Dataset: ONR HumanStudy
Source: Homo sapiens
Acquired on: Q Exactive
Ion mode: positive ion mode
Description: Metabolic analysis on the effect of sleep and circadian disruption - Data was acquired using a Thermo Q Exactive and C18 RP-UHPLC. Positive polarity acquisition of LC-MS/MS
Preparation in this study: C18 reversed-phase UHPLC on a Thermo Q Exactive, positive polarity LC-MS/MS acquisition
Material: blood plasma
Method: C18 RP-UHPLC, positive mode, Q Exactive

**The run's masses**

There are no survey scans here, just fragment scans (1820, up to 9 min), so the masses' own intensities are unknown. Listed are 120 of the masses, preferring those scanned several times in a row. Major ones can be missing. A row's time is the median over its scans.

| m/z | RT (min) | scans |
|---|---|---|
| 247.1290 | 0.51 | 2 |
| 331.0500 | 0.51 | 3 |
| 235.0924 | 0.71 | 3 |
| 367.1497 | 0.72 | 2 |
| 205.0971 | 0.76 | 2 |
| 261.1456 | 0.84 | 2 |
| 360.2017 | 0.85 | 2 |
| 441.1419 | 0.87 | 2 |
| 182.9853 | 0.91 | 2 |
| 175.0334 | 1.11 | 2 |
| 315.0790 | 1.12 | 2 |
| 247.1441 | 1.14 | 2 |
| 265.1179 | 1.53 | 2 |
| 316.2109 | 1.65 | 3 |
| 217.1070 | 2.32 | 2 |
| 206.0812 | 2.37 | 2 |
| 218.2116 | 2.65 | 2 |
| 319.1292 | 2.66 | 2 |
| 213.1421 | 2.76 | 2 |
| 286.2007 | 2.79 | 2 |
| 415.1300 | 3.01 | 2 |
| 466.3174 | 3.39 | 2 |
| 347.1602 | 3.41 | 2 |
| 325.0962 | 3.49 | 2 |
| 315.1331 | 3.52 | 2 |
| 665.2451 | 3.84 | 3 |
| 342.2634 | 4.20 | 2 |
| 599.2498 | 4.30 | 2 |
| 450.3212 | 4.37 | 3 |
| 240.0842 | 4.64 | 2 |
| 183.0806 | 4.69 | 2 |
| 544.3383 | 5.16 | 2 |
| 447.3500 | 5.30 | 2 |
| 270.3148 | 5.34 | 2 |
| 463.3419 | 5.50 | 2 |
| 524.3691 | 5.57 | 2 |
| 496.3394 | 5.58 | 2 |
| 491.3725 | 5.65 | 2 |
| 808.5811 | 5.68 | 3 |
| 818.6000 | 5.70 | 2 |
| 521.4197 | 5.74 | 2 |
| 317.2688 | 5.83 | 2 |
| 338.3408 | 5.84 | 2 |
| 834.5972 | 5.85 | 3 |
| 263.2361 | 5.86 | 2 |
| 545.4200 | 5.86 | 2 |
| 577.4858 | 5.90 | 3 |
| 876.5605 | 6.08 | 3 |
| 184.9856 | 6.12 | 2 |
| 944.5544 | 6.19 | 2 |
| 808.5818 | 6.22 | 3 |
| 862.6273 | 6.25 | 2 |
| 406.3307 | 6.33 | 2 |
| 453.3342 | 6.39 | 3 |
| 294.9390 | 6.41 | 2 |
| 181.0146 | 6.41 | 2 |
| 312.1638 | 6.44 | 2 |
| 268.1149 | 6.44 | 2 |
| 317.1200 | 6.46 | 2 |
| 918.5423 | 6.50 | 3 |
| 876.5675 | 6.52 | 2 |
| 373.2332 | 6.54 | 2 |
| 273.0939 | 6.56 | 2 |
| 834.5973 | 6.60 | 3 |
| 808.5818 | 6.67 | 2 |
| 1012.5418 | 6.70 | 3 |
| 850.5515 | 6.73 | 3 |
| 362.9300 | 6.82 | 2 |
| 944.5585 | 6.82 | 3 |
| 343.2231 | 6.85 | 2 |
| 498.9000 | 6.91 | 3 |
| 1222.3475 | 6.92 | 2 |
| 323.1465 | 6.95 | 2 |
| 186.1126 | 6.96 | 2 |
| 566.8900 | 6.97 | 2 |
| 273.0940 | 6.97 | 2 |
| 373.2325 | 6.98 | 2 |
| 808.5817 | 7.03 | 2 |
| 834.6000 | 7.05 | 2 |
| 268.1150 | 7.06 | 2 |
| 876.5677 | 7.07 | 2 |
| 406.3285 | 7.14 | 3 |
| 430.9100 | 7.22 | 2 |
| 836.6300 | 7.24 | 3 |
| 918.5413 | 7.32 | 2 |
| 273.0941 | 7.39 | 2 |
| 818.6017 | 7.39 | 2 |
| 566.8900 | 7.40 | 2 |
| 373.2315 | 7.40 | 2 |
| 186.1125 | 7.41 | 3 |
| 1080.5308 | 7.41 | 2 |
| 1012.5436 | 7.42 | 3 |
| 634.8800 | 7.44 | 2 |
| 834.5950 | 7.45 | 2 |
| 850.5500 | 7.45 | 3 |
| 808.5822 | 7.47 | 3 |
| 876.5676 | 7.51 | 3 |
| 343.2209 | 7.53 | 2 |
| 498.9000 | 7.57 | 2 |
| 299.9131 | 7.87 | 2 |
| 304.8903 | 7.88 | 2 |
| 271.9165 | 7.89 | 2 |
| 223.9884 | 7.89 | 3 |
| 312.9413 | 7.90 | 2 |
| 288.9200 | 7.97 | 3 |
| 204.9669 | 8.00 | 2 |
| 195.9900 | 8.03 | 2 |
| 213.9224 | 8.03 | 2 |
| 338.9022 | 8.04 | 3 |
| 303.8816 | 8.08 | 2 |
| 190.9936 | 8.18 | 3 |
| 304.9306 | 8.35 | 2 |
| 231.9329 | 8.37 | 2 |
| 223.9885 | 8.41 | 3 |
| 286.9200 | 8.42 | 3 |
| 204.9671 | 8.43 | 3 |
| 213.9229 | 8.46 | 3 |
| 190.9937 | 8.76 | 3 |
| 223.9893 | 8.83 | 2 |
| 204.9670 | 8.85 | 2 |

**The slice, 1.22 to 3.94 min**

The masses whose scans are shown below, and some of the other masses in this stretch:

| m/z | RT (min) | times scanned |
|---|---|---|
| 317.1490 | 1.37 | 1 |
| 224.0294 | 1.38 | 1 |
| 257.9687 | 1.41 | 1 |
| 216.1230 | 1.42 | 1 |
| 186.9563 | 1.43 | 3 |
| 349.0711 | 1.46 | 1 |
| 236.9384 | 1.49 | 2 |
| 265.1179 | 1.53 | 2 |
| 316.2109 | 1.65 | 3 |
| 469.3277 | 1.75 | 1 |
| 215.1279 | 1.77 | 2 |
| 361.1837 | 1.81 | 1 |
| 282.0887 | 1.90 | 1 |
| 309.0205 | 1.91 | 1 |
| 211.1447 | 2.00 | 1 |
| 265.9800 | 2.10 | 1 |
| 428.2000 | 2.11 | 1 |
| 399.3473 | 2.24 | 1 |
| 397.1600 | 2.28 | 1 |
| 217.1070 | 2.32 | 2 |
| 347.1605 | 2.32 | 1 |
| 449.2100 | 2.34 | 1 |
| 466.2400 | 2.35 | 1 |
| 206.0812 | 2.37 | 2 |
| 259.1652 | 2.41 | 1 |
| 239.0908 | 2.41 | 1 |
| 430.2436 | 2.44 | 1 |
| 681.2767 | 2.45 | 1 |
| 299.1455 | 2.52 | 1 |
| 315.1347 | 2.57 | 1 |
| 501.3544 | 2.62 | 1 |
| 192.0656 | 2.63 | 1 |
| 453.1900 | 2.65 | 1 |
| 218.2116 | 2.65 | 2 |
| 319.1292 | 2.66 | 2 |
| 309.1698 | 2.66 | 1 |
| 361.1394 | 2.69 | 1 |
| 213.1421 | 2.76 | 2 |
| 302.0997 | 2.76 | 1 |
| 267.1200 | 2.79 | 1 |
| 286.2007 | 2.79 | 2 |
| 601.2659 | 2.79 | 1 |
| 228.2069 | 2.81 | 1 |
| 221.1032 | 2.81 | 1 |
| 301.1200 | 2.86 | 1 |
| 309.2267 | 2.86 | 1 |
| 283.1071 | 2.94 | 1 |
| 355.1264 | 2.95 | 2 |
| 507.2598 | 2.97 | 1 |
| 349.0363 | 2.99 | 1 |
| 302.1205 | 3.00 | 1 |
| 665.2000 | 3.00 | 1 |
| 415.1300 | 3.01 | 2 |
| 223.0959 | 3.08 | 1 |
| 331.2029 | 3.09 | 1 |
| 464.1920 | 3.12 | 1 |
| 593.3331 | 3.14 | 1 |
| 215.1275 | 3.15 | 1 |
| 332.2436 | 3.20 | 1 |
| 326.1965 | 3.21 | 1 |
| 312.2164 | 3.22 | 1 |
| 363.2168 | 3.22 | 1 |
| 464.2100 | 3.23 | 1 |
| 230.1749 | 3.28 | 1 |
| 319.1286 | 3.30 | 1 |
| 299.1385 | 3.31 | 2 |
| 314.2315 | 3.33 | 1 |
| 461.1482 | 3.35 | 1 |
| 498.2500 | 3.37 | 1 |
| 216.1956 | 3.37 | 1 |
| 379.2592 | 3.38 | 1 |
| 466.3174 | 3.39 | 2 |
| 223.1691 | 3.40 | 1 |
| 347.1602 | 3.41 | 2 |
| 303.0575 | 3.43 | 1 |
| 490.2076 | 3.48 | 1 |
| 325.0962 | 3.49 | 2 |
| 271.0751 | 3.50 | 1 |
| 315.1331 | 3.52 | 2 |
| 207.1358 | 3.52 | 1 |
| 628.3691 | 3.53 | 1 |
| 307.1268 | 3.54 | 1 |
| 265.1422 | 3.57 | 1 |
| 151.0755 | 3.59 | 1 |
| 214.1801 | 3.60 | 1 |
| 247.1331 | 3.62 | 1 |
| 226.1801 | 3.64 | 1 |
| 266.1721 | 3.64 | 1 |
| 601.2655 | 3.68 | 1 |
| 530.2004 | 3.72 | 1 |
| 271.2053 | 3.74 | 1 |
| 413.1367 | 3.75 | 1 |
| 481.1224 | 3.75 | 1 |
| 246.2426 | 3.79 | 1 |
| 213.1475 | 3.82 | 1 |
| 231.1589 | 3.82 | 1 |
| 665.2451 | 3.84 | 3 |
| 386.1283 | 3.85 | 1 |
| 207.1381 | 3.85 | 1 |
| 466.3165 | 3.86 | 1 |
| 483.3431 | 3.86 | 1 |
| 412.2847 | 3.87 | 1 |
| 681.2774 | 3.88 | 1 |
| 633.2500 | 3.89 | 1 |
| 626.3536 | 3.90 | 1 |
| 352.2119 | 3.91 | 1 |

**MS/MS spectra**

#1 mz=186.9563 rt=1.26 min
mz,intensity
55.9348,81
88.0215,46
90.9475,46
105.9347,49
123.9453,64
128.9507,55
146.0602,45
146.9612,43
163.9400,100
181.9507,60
Reads as inorganic or metal-containing ion.

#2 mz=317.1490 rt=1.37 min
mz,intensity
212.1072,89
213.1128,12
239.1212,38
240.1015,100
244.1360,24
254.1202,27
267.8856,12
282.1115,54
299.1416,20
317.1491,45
Tentative composition C17H21N2O4+.
Annotated peaks:
- 212.1072 = C14H14NO+
- 240.1015 = C15H14NO2+
- 282.1115 = C17H16NO3+
- 317.1491 = C17H21N2O4+ precursor

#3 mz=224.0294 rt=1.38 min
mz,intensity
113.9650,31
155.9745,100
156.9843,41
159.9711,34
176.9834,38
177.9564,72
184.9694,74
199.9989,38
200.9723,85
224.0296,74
Reads as inorganic or metal-containing ion.

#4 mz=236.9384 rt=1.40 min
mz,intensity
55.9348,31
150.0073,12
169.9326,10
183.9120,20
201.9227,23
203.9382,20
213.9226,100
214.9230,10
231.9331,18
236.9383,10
Reads as inorganic or metal-containing ion.

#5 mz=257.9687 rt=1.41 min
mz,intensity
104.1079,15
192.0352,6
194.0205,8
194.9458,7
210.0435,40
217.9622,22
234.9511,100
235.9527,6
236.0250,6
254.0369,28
Reads as inorganic or metal-containing ion.

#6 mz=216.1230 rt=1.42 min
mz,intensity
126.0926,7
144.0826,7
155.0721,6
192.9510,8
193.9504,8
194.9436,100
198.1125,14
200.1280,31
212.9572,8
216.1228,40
Tentative composition C10H18NO4+. A better scan would help confirm this. Much of the strong signal is not assigned to this ion.

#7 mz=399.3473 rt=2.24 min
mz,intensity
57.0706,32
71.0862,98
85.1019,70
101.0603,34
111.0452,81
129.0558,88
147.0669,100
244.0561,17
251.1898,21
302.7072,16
Tentative composition C24H47O4+. This spectrum alone may not be enough to confirm it.

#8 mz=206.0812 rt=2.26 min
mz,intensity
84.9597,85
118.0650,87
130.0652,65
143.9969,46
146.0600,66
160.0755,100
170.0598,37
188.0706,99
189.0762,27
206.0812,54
[M+H]+ of C11H11NO3, probably Indolelactic acid, O=C(O)C(O)Cc1c[nH]c2ccccc12. Class: Indoles and derivatives.
Ranked candidates for C11H11NO3 [M+H]+:
- Indolelactic acid, O=C(O)C(O)Cc1c[nH]c2ccccc12: 88%
- none of these: 12%
Annotated peaks:
- 118.0650 = C8H8N+ (piece *c1c[nH]c2ccccc12)
- 130.0652 = C9H8N+ indolylmethyl (quinolinium)
- 146.0600 = C9H8NO+
- 160.0755 = C10H10NO+
- 170.0598 = C11H8NO+
- 188.0706 = C11H10NO2+
- 206.0812 = C11H12NO3+ precursor

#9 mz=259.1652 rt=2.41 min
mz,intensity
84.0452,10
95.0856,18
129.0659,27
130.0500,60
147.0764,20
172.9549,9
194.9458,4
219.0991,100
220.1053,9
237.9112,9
Ion formula C12H23N2O4+; adduct and structure open. Class: Carboxylic acids and derivatives.
Annotated peaks:
- 84.0452 = C4H6NO+
- 95.0856 = C7H11+
- 129.0659 = C5H9N2O2+
- 130.0500 = C5H8NO3+
- 147.0764 = C5H11N2O3+

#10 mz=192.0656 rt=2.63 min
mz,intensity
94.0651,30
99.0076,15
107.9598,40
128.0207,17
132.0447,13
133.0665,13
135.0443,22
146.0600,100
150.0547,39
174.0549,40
C10H10NO3+; most likely C10H9NO3 as [M+H]+. No structure assigned.
Annotated peaks:
- 94.0651 = C6H8N+
- 99.0076 = C4H3O3+
- 132.0447 = C8H6NO+
- 135.0443 = C8H7O2+
- 146.0600 = C9H8NO+
- 150.0547 = C8H8NO2+
- 174.0549 = C10H8NO2+

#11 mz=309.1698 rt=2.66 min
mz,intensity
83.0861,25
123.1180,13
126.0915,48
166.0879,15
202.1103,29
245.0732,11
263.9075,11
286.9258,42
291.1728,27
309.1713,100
Low-mass fragments fit 83.0861 C6H11+.

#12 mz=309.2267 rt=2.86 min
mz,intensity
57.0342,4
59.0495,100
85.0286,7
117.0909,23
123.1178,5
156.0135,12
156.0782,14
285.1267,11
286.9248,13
[M+H]+ of C15H32O6. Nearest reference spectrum PPG (5), CC(O)COC(C)COC(C)COC(C)COC(C)CO; the fit is partial, so an isomer is as likely. (Organooxygen compounds).
Annotated peaks:
- 57.0342 = C3H5O+
- 59.0495 = C3H7O+
- 117.0909 = C6H13O2+

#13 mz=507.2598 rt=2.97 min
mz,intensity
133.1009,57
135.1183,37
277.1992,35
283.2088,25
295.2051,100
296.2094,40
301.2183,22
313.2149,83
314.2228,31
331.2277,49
Ion formula C27H39O9+; adduct and structure open. Class: Steroids and steroid derivatives.
Ranked candidates:
- Cortolone-3-glucuronide, CC12CC(OC3OC(C(=O)O)C(O)C(O)C3O)CCC1CCC1C2C(=O)CC2(C)C1CCC2(O)C(O)CO as [M+H-2H2O]+: 18%
- CC12CCC(OC3OC(C(=O)O)C(O)C(O)C3O)CC1CCC1C2C(O)CC2(C)C1CCC2(O)C(=O)CO as [M+H-2H2O]+: 11%
- CC12CC(=O)C3C(CCC4CC(OC5OC(C(=O)O)C(O)C(O)C5O)CCC43C)C1CCC2C(=O)CO as [M+H-H2O]+: 6%
- CC12CC(=O)C3C(CCC4CC(O)CCC43C)C1CCC2C(=O)COC1OC(C(=O)O)C(O)C(O)C1O as [M+H-H2O]+: 4%
- none of these: 61%
Annotated peaks:
- 133.1009 = C10H13+
- 277.1992 = C14H29O5+
- 295.2051 = C21H27O+
- 313.2149 = C21H29O2+
- 314.2228 = C21H30O2+•
- 331.2277 = C21H31O3+

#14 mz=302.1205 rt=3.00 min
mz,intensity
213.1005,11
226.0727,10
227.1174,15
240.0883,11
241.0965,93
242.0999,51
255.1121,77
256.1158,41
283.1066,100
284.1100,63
C16H17N2O4+; most likely C16H16N2O4 as [M+H]+. No structure assigned. What was isolated is the M+1 isotope of that ion.

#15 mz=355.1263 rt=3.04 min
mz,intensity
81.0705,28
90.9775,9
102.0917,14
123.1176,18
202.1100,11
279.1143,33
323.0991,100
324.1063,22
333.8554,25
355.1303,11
Tentative composition C17H20N2NaO5+.
Annotated peaks:
- 81.0705 = C6H9+
- 102.0917 = C5H12NO+
- 123.1176 = C9H15+
- 202.1100 = C12H14N2O+•
- 279.1143 = C17H15N2O2+
- 323.0991 = C16H16N2NaO4+
- 324.1063 = C16H17N2NaO4+•
- 355.1303 = C17H20N2NaO5+ precursor

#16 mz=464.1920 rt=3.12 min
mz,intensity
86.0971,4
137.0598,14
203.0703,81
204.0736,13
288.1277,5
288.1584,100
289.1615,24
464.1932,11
C23H30NO9+; most likely C23H29NO9 as [M+H]+. No structure assigned. Class: Organooxygen compounds.
Ranked candidates for C23H29NO9 [M+H]+:
- COc1cc(C=CC=CC(=O)N2CCCCC2)ccc1OC1OC(C(=O)O)C(O)C(O)C1O (in silico): 21%
- COc1ccc(C=CC=CC(=O)N2CCCCC2)cc1OC1OC(C(=O)O)C(O)C(O)C1O (in silico): 3%
- none of these: 76%
Annotated peaks:
- 86.0971 = C5H12N+
- 137.0598 = C8H9O2+
- 203.0703 = C12H11O3+
- 288.1277 = C9H22NO9+
- 288.1584 = C17H22NO3+
- 464.1932 = C23H30NO9+ precursor

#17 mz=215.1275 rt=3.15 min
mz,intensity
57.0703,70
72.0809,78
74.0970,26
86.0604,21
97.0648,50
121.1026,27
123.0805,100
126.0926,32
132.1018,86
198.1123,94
Tentative composition C11H19O4+. A better scan would help confirm this. Much of the strong signal is not assigned to this ion.

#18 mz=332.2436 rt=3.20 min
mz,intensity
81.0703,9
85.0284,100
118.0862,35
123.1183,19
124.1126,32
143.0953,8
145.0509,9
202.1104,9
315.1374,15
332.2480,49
[M+H]+ of CAR 10:0;O, C17H33NO5 (rule-based lipid annotation).
Annotated peaks:
- 81.0703 = C6H9+
- 85.0284 = C4H5O2+
- 118.0862 = C5H12NO2+
- 124.1126 = C8H14N+

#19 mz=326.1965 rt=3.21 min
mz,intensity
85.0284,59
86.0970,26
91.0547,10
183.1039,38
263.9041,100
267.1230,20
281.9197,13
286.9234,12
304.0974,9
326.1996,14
Tentative composition C17H28NO5+. This spectrum alone may not be enough to confirm it. Much of the strong signal is not assigned to this ion.

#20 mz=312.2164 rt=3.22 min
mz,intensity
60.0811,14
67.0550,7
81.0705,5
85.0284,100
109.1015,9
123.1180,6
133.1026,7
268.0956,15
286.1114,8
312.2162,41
[M+H]+ of CAR 10:2, C17H29NO4 (rule-based lipid annotation). Double-bond position and branching are not determined.
Annotated peaks:
- 60.0811 = C3H10N+
- 67.0550 = C5H7+
- 81.0705 = C6H9+
- 85.0284 = C4H5O2+
- 109.1015 = C8H13+
- 312.2162 = C17H30NO4+ precursor

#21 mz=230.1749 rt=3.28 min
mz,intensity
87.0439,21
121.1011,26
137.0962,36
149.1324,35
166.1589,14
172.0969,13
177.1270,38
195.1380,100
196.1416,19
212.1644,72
Ion formula C12H24NO3+; adduct and structure open.
Annotated peaks:
- 87.0439 = C4H7O2+
- 121.1011 = C9H13+
- 137.0962 = C9H13O+
- 149.1324 = C11H17+
- 166.1589 = C11H20N+
- 172.0969 = C8H14NO3+
- 177.1270 = C12H17O+
- 195.1380 = C12H19O2+
- 212.1644 = C12H22NO2+

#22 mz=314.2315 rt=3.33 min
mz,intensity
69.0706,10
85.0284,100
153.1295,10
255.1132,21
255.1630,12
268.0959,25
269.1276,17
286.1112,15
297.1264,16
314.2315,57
Ion formula C17H32NO4+; adduct and structure open. Class: Fatty Acyls.
Annotated peaks:
- 69.0706 = C5H9+
- 85.0284 = C4H5O2+
- 314.2315 = C17H32NO4+ precursor

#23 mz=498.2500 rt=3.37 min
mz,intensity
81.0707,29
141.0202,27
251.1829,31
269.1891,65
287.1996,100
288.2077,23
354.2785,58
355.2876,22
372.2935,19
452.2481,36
Low-mass fragments fit 81.0707 C6H9+. Formula candidates: C25H40NO7S+ 0.22.

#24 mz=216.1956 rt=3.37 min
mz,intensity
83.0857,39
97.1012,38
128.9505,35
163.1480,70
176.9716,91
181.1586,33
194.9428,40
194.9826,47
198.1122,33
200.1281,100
Ion formula C12H26NO2+; adduct and structure open.

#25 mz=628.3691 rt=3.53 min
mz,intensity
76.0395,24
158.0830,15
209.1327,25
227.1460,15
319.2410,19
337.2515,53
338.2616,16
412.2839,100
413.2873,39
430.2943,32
C32H54NO11+; most likely C32H53NO11 as [M+H]+. No structure assigned. Class: Steroids and steroid derivatives.
Ranked candidates for C32H53NO11 [M+H]+:
- CC(CCC(=O)NCC(=O)O)C1CCC2C3C(O)CC4CC(OC5OC(CO)C(O)C(O)C5O)CCC4(C)C3CC(O)C12C (in silico): 18%
- none of these: 82%
Annotated peaks:
- 76.0395 = C2H6NO2+
- 209.1327 = C16H17+
- 319.2410 = C24H31+
- 337.2515 = C24H33O+
- 338.2616 = C24H34O+•
- 412.2839 = C23H40O6+•
- 430.2943 = C26H40NO4+

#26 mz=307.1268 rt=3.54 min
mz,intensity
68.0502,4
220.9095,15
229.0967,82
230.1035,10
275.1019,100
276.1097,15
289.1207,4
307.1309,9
C15H19N2O5+; most likely C15H18N2O5 as [M+H]+. No structure assigned.
Annotated peaks:
- 68.0502 = C4H6N+
- 229.0967 = C13H13N2O2+
- 230.1035 = C10H16NO5+
- 275.1019 = C14H15N2O4+
- 276.1097 = C14H16N2O4+•
- 307.1309 = C15H19N2O5+ precursor

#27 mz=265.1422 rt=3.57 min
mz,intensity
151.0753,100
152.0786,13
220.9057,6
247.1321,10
Neutral formula C15H20O4 ([M+H]+); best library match Gamma-CEHC, SMILES Cc1c(O)cc2c(c1C)OC(C)(CCC(=O)O)CC2.
Annotated peaks:
- 151.0753 = C9H11O2+
- 247.1321 = C15H19O3+

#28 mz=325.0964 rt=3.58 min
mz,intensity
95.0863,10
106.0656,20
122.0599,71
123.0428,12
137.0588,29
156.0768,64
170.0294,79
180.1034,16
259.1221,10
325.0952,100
C13H17N4O4S+; most likely C13H16N4O4S as [M+H]+. No structure assigned. Class: Benzene and substituted derivatives.
Ranked candidates for C13H16N4O4S [M+H]+:
- CNc1ccc(S(=O)(=O)Nc2cc(OC)nc(OC)n2)cc1 (in silico): 15%
- none of these: 85%
Annotated peaks:
- 95.0863 = C7H11+
- 106.0656 = C7H8N+
- 122.0599 = C7H8NO+
- 123.0428 = C5H5N3O+•
- 137.0588 = C8H9O2+
- 156.0768 = C6H10N3O2+
- 325.0952 = C13H17N4O4S+ precursor

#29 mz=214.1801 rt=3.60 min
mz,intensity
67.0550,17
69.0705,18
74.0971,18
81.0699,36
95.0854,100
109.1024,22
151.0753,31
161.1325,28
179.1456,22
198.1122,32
Ion formula C12H24NO2+; adduct and structure open.
Annotated peaks:
- 67.0550 = C5H7+
- 69.0705 = C5H9+
- 81.0699 = C6H9+
- 95.0854 = C7H11+
- 161.1325 = C12H17+

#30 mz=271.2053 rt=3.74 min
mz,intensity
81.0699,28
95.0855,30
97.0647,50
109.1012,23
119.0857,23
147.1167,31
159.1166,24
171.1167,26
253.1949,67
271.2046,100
Ion formula C19H27O+; adduct and structure open. Class: Steroids and steroid derivatives.
Annotated peaks:
- 81.0699 = C6H9+
- 95.0855 = C7H11+
- 97.0647 = C6H9O+
- 109.1012 = C8H13+
- 119.0857 = C9H11+
- 147.1167 = C11H15+
- 159.1166 = C12H15+
- 171.1167 = C13H15+
- 253.1949 = C19H25+
- 271.2046 = C19H27O+ precursor

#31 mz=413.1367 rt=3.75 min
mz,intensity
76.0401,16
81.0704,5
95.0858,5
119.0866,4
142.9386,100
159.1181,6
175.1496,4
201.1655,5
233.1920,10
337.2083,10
Low-mass fragments fit 81.0704 C6H9+, 76.0401 C2H6NO2+.

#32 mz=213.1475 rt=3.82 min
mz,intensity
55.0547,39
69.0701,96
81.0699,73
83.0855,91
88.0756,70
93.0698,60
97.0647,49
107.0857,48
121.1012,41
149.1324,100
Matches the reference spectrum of Dodecanedioic acid. Formula C12H22O4, ion [M+H-H2O]+, structure O=C(O)CCCCCCCCCCC(=O)O. Branching and double-bond position are not determined by this spectrum.
Annotated peaks:
- 55.0547 = C4H7+
- 69.0701 = C5H9+
- 81.0699 = C6H9+
- 83.0855 = C6H11+
- 93.0698 = C7H9+
- 97.0647 = C6H9O+
- 107.0857 = C8H11+
- 121.1012 = C9H13+
- 149.1324 = C11H17+

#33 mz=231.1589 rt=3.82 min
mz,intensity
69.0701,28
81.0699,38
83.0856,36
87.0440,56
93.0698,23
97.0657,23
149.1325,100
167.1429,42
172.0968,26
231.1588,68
Elutes with scan 32, and the two masses fit one molecule, C12H22O4, as [M+H-H2O]+ there and [M+H]+ here. The ion is then C12H23O4+.
Ranked candidates for C12H22O4 [M+H]+:
- Dodecanedioic acid, O=C(O)CCCCCCCCCCC(=O)O: 38%
- none of these: 62%
Annotated peaks:
- 69.0701 = C5H9+
- 81.0699 = C6H9+
- 83.0856 = C6H11+
- 87.0440 = C4H7O2+
- 93.0698 = C7H9+
- 97.0657 = C6H9O+
- 149.1325 = C11H17+
- 167.1429 = C11H19O+
- 231.1588 = C12H23O4+ precursor

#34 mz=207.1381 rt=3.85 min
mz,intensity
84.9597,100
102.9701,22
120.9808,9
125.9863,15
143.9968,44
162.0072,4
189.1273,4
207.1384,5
Ion formula C13H19O2+; adduct and structure open. This ion alone may not settle the call. Much of the strong signal is not assigned to this ion.

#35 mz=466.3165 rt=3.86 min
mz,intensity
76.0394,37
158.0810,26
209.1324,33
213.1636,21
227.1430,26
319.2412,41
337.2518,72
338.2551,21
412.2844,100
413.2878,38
Putatively glycocholic acid (C26H43NO6, [M+H]+): CC(CCC(=O)NCC(=O)O)C1CCC2C3C(O)CC4CC(O)CCC4(C)C3CC(O)C12C. Compound class: Steroids and steroid derivatives.
Annotated peaks:
- 76.0394 = C2H6NO2+
- 158.0810 = C7H12NO3+ (piece *C(C)CCC(=O)NCC(=O)O)
- 209.1324 = C16H17+
- 213.1636 = C16H21+
- 227.1430 = C16H19O+
- 319.2412 = C24H31+
- 337.2518 = C24H33O+
- 412.2844 = C26H38NO3+

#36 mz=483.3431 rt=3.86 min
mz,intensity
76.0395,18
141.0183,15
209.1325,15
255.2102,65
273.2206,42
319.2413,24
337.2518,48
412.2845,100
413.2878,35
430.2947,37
Comes out with scan 35, and the two masses fit one molecule, C26H43NO6, as [M+H]+ there and [M+NH4]+ here. That would make the ion C26H47N2O6+.
Annotated peaks:
- 76.0395 = C2H6NO2+
- 141.0183 = C6H5O4+
- 209.1325 = C16H17+
- 255.2102 = C19H27+
- 273.2206 = C19H29O+
- 319.2413 = C24H31+
- 337.2518 = C24H33O+
- 412.2845 = C26H38NO3+
- 430.2947 = C26H40NO4+

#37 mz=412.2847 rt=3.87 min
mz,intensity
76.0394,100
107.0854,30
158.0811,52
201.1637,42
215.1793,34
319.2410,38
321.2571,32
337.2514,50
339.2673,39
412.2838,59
Level 3: related to the [M+H-2H2O]+ ion of Glycoursodeoxycholic acid, CC(CCC(=O)NCC(=O)O)C1CCC2C3C(O)CC4CC(O)CCC4(C)C3CCC12C, with -H2 (-2.0157 Da). Ion formula C26H38NO3+. The formula is firmer than the structure.
Annotated peaks:
- 76.0394 = C2H6NO2+
- 107.0854 = C8H11+
- 158.0811 = C7H12NO3+
- 201.1637 = C15H21+
- 215.1793 = C16H23+
- 319.2410 = C24H31+
- 321.2571 = C24H33+
- 337.2514 = C24H33O+
- 339.2673 = C24H35O+
- 412.2838 = C26H38NO3+ precursor

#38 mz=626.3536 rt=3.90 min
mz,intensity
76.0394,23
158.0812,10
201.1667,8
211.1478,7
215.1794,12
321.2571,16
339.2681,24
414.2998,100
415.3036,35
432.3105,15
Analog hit: a known compound | CC(CCC(=O)O)C1CCC2C3CCC4CC(OC5OC(C(=O)O)C(O)C(O)C5O)CCC4(C)C3CC(O)C12C | [M+H]+ | delta +57.0215 | +C2H3NO. Ion C32H52NO11+, neutral C32H51NO11. The scaffold is a hypothesis.
Annotated peaks:
- 211.1478 = C16H19+
- 215.1794 = C16H23+
- 321.2571 = C24H33+
- 339.2681 = C24H35O+
- 414.2998 = C26H40NO3+

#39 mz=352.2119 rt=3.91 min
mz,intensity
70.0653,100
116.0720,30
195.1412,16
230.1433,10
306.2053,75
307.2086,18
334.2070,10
Neutral losses: CH2O2 to 306.2053. Low-mass fragments fit 70.0653 C4H8N+. Often a marker: 70.0653 (proline immonium); isomers are possible.

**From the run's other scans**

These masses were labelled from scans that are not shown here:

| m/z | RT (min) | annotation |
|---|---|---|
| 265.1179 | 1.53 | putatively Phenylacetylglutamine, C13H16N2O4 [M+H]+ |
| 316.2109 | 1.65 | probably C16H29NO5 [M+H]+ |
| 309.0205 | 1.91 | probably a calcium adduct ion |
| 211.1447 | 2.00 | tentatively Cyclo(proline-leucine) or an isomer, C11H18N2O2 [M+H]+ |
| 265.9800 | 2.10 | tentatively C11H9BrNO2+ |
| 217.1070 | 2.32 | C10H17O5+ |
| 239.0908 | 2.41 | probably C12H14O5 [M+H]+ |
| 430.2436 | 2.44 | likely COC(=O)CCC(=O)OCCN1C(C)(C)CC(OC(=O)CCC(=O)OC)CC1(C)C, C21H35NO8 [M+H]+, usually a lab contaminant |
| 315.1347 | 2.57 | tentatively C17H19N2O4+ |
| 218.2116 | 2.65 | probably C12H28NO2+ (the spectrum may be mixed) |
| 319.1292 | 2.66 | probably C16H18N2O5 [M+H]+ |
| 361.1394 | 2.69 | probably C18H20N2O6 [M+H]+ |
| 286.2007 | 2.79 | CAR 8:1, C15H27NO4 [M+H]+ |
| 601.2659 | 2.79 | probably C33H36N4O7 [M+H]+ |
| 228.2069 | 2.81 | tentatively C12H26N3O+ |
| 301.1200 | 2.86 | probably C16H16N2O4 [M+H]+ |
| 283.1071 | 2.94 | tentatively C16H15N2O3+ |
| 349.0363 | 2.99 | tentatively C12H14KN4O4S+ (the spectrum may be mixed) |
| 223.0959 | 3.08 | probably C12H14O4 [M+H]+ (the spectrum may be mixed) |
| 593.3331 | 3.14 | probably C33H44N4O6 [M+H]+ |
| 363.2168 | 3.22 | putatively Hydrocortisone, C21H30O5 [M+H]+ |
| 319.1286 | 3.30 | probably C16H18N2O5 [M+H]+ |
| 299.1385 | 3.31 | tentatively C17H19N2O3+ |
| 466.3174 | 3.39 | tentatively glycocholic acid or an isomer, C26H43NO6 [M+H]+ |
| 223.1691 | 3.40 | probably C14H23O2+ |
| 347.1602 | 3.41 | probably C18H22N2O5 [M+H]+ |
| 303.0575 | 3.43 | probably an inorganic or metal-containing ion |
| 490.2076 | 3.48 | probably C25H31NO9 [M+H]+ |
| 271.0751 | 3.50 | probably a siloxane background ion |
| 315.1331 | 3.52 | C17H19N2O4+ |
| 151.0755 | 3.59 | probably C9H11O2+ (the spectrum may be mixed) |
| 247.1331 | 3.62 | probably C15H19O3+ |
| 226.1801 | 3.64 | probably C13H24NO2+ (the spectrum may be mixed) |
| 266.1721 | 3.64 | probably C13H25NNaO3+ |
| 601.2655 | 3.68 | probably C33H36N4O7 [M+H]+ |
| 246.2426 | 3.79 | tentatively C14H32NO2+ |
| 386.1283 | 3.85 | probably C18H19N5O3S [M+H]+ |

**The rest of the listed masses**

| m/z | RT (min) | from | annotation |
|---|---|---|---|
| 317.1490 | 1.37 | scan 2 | tentatively C17H21N2O4+ |
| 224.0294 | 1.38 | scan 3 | probably an inorganic or metal-containing ion |
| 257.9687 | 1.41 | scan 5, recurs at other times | probably an inorganic or metal-containing ion (perhaps background, or a peak's tail) |
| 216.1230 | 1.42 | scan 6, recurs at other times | tentatively C10H18NO4+ (the spectrum may be mixed) (perhaps background, or a peak's tail) |
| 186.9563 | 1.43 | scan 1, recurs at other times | probably an inorganic or metal-containing ion (perhaps background, or a peak's tail) |
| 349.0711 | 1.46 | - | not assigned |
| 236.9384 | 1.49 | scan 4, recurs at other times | probably an inorganic or metal-containing ion (perhaps background, or a peak's tail) |
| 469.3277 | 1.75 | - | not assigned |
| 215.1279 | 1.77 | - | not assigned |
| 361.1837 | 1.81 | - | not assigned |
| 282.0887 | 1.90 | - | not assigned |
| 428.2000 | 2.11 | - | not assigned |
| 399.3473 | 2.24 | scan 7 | tentatively C24H47O4+ |
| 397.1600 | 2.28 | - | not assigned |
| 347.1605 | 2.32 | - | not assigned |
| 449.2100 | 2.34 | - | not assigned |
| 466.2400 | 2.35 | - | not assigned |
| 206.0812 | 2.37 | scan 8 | likely Indolelactic acid, C11H11NO3 [M+H]+ |
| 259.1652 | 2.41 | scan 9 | C12H23N2O4+ |
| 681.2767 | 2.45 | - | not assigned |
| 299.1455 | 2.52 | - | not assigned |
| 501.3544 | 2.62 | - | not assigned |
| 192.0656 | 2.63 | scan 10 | probably C10H9NO3 [M+H]+ |
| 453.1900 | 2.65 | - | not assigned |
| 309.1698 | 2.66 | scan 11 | not assigned |
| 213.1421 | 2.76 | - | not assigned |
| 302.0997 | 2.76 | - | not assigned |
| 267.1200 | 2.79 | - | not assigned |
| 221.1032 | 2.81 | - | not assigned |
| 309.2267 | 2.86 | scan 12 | tentatively PPG (5) or an isomer, C15H32O6 [M+H]+, usually a lab contaminant |
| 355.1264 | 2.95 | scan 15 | tentatively C17H20N2NaO5+ |
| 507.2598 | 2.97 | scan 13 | C27H39O9+ |
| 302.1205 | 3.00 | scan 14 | perhaps an isotope peak of C16H17N2O4+ |
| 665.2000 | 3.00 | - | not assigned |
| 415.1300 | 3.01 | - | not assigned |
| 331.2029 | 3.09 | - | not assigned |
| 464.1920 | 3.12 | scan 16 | probably C23H29NO9 [M+H]+ |
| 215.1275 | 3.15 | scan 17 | tentatively C11H19O4+ (the spectrum may be mixed) |
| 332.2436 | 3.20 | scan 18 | CAR 10:0;O, C17H33NO5 [M+H]+ |
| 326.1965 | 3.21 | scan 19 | tentatively C17H28NO5+ (the spectrum may be mixed) |
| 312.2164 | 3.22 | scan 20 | CAR 10:2, C17H29NO4 [M+H]+ |
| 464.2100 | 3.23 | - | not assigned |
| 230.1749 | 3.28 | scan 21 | C12H24NO3+ |
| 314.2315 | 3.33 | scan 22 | C17H32NO4+ |
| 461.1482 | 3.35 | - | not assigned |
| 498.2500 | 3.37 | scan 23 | not assigned |
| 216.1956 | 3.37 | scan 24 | probably C12H26NO2+ |
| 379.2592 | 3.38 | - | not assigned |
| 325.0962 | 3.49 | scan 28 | probably C13H16N4O4S [M+H]+ |
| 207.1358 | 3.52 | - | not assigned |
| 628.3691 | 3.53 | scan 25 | probably C32H53NO11 [M+H]+ |
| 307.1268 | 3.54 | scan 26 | probably C15H18N2O5 [M+H]+ |
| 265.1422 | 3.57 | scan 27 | putatively Gamma-CEHC, C15H20O4 [M+H]+ |
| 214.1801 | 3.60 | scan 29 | C12H24NO2+ |
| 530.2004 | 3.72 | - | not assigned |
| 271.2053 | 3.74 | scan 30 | C19H27O+ |
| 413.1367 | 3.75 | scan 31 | not assigned |
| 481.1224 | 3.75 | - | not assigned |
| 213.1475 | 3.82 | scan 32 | putatively Dodecanedioic acid or an isomer, C12H22O4 [M+H-H2O]+ |
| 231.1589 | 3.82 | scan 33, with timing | probably [M+H]+ of the molecule that gives 213.1475 (putatively Dodecanedioic acid or an isomer) |
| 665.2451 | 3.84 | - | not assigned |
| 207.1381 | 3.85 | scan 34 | probably C13H19O2+ (the spectrum may be mixed) |
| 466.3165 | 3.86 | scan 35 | putatively glycocholic acid, C26H43NO6 [M+H]+ |
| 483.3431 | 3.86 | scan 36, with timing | probably [M+NH4]+ of the molecule that gives 466.3165 (putatively glycocholic acid) |
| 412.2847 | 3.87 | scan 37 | C26H38NO3+ |
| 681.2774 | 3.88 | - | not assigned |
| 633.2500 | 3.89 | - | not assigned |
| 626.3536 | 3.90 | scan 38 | probably C32H51NO11 [M+H]+ |
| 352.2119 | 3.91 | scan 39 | not assigned |

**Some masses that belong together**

- At 3.82 min, 2 masses probably come from one molecule, putatively Dodecanedioic acid or an isomer (C12H22O4): 213.1475 [M+H-H2O]+ and 231.1589 [M+H]+.
- At 3.86 min, 2 masses probably come from one molecule, putatively glycocholic acid (C26H43NO6): 466.3165 [M+H]+ and 483.3431 [M+NH4]+.